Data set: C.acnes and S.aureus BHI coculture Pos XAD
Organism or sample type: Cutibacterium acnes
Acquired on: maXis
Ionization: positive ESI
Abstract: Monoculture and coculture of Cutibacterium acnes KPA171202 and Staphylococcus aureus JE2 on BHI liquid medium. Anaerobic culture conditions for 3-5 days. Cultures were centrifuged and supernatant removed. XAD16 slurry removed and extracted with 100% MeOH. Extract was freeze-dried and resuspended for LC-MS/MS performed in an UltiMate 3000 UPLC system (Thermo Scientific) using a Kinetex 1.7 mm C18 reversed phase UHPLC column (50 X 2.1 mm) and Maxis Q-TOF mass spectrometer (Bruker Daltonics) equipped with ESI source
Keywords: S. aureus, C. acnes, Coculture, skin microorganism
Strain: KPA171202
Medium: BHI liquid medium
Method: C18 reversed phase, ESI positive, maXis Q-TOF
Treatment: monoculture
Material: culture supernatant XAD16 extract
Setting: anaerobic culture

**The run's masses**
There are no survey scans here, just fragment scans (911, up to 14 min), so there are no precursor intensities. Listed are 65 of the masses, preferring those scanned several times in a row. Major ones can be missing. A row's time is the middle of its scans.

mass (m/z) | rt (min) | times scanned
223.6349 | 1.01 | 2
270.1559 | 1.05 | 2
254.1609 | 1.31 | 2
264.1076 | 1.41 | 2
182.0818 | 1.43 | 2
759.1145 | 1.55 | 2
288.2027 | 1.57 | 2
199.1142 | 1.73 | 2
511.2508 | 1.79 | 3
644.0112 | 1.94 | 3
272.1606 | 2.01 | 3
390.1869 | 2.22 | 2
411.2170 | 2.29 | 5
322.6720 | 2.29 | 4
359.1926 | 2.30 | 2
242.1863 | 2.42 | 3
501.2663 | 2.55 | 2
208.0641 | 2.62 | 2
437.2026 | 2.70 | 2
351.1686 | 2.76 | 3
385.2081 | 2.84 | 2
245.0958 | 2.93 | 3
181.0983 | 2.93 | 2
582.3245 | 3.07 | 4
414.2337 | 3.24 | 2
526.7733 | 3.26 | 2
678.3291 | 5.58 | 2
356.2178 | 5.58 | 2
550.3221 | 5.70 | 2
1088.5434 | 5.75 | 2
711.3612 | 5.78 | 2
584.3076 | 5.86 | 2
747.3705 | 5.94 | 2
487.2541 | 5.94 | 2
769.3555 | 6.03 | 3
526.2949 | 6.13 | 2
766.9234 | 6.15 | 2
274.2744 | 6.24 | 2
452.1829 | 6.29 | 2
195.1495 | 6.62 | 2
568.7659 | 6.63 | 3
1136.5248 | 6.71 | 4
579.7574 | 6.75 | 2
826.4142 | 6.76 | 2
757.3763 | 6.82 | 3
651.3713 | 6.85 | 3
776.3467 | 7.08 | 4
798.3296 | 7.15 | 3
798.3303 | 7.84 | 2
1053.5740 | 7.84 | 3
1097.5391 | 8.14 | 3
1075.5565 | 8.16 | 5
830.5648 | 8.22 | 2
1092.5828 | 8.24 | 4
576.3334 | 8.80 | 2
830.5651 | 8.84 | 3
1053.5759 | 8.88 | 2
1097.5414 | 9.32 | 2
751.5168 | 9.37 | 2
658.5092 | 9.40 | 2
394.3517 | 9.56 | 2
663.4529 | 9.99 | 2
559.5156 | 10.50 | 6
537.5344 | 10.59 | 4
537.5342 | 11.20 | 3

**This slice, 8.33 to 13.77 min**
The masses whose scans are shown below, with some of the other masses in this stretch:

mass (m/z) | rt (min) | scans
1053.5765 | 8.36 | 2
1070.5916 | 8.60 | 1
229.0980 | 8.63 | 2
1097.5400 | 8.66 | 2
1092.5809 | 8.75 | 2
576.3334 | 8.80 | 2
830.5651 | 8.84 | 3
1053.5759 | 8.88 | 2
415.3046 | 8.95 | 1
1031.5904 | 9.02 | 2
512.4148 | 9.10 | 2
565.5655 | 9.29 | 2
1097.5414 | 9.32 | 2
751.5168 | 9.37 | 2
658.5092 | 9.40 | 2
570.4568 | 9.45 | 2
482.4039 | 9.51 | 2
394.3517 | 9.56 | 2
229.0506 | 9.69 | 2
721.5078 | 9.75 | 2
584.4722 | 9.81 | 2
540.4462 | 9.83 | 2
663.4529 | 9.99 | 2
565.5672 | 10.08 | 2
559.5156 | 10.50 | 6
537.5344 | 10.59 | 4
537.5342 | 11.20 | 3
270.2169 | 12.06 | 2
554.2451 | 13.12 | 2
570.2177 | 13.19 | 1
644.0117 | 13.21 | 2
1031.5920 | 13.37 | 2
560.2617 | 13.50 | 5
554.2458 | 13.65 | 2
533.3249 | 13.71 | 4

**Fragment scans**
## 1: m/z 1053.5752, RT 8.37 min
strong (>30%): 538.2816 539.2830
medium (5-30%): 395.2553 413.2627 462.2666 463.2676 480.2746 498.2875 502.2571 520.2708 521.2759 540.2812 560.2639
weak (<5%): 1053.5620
Composition C52H90N2NaO14S2+; not identified further. Much of the strong signal is not assigned to this ion.

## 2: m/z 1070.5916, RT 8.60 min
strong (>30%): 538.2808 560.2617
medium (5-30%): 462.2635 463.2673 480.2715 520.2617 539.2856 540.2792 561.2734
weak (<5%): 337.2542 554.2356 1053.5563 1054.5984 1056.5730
Ion formula probably C52H93N3NaO14S2+. This ion alone may not settle the call. Much of the strong signal is not assigned to this ion.

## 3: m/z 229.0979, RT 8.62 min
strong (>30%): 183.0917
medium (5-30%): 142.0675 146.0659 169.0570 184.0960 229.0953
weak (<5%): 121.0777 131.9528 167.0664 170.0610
Ion formula probably C13H13N2O2+. A better scan would help confirm this.
Chance of each structure for C13H12N2O2 [M+H]+:
CC1=NC(C(=O)O)Cc2c1[nH]c1ccccc21 (51%)
other (49%)
Peak formulas, by exact mass:
m/z 229.0953 C13H13N2O2+ precursor
m/z 183.0917 C12H11N2+ (CH2O2 lost)
m/z 170.0610 C11H8NO+ (C2H5NO lost)

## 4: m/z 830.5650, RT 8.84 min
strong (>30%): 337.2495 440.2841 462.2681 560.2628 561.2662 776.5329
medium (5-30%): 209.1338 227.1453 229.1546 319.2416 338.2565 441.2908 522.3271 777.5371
Neutral losses: 3 H2O to 776.5329. No confident formula. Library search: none.

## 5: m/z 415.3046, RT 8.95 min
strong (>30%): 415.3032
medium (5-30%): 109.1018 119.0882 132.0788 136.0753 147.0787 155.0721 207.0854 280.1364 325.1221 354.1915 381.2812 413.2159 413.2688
By mass alone: 109.1018 C8H13+. No confident formula. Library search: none.

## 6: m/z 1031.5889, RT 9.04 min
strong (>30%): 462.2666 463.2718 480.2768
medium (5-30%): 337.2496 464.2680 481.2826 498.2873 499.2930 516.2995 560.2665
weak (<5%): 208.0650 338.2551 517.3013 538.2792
Composition C52H91N2O14S2+; not identified further. Class: Steroids and steroid derivatives.
Peak formulas, by exact mass:
m/z 337.2496 C19H33N2O3+
m/z 208.0650 C7H14NO4S+

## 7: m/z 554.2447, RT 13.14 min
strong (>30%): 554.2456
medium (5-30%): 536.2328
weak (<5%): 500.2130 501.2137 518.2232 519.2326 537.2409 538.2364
Neutral losses: 2 H2O to 518.2232, 3 H2O to 500.2130. Ranked ion formulas (unconfirmed): C23H40NO14+ 0.76; C21H41NNaO14+ 0.09. If right, neutral C23H39NO14, [M+H]+. Assuming C23H40NO14+: fragments: 536.2328 C23H38NO13+, 518.2232 C23H36NO12+, 500.2130 C23H34NO11+. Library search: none.

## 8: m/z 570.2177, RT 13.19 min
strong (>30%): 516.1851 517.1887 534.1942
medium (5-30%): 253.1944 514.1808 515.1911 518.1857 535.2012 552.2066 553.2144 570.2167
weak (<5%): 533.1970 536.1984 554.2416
Neutral losses: H2O to 552.2066. No confident formula. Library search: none.

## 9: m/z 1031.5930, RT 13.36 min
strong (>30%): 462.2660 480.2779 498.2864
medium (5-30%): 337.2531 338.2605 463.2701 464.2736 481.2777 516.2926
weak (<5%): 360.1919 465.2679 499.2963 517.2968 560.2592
Composition C52H91N2O14S2+; not identified further. Class: Steroids and steroid derivatives.

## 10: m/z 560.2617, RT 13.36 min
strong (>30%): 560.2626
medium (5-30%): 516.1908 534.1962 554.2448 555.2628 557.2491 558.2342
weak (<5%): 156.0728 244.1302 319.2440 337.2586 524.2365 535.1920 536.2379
No confident formula. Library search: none.

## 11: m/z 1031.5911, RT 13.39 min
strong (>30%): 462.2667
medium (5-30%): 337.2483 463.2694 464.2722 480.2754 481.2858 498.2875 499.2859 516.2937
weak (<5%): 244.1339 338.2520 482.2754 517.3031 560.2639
Composition C52H91N2O14S2+; not identified further. Class: Steroids and steroid derivatives.
Peak formulas, by exact mass:
m/z 337.2483 C19H33N2O3+

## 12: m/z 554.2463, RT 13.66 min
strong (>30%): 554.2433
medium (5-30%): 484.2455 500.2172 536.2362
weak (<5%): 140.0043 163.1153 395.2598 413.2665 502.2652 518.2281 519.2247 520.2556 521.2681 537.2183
Neutral losses: H2O to 536.2362, 2 H2O to 518.2281, 3 H2O to 500.2172. No confident formula. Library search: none.

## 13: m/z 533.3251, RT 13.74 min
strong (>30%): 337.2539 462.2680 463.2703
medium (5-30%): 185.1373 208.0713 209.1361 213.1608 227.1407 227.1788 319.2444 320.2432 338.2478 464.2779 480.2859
Taurocholic acid, CC(CCC(=O)NCCS(=O)(=O)O)C1CCC2C3C(O)CC4CC(O)CCC4(C)C3CC(O)C12C or a close isomer (C26H45NO7S, [M+NH4]+). Class: Steroids and steroid derivatives.
Chance of each structure for C26H45NO7S [M+NH4]+:
Taurocholic acid, CC(CCC(=O)NCCS(=O)(=O)O)C1CCC2C3C(O)CC4CC(O)CCC4(C)C3CC(O)C12C (48%)
CC(CCC(=O)NCCS(=O)(=O)O)C1CCC2C3(O)CCC4CC(O)CCC4(C)C3CC(O)C12C (9%)
CC(CCC(=O)NCCS(=O)(=O)O)C1CCC2C3CC(O)C4CC(O)CCC4(C)C3CC(O)C12C (9%)
CC1CC(O)CC2CC(O)C3C(CC(O)C4(C)C(C(C)CCC(=O)NCCS(=O)(=O)O)CCC34)C12 (4%)
other (30%)
Peak formulas, by exact mass:
m/z 462.2680 C26H40NO4S+
m/z 338.2478 C23H32NO+
m/z 227.1788 C17H23+
m/z 227.1407 C11H19N2O3+
m/z 213.1608 C11H21N2O2+
m/z 209.1361 C13H21S+
m/z 185.1373 C11H21S+

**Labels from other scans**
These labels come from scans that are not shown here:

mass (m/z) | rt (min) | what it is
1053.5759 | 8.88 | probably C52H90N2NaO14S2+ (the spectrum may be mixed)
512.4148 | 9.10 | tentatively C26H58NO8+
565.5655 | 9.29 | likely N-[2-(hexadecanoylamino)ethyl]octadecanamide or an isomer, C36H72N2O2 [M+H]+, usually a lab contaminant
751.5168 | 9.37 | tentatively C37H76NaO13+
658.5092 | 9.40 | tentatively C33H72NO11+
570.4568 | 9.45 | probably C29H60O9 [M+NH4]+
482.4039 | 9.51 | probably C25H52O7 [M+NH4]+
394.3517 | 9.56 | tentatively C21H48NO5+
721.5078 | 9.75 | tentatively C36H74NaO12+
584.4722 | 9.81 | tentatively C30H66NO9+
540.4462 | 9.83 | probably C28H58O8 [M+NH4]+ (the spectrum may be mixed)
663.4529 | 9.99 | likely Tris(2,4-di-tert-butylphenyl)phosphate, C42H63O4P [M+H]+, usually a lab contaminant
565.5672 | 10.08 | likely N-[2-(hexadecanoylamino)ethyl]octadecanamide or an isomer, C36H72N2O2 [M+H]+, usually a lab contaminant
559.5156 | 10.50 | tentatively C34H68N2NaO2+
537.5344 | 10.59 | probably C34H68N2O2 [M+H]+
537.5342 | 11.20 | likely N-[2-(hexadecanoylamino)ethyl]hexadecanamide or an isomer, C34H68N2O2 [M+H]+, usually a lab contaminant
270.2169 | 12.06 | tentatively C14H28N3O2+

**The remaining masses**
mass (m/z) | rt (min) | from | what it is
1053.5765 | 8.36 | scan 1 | probably C52H90N2NaO14S2+ (the spectrum may be mixed)
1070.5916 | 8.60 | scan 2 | tentatively C52H93N3NaO14S2+ (the spectrum may be mixed)
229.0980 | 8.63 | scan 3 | tentatively C13H13N2O2+
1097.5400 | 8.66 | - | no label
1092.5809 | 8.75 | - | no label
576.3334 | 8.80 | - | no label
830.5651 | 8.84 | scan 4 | no label
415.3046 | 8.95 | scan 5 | no label
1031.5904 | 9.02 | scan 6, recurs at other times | C52H91N2O14S2+ (perhaps background, or a peak's tail)
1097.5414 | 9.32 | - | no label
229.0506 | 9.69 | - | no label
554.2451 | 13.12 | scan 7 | no label
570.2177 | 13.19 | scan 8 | no label
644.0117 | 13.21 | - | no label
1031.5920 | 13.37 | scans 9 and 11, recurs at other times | C52H91N2O14S2+ (perhaps background, or a peak's tail)
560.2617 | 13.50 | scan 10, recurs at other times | no label (perhaps background, or a peak's tail)
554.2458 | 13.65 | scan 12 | no label
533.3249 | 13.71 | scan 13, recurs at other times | Taurocholic acid or an isomer, C26H45NO7S [M+NH4]+ (perhaps background, or a peak's tail)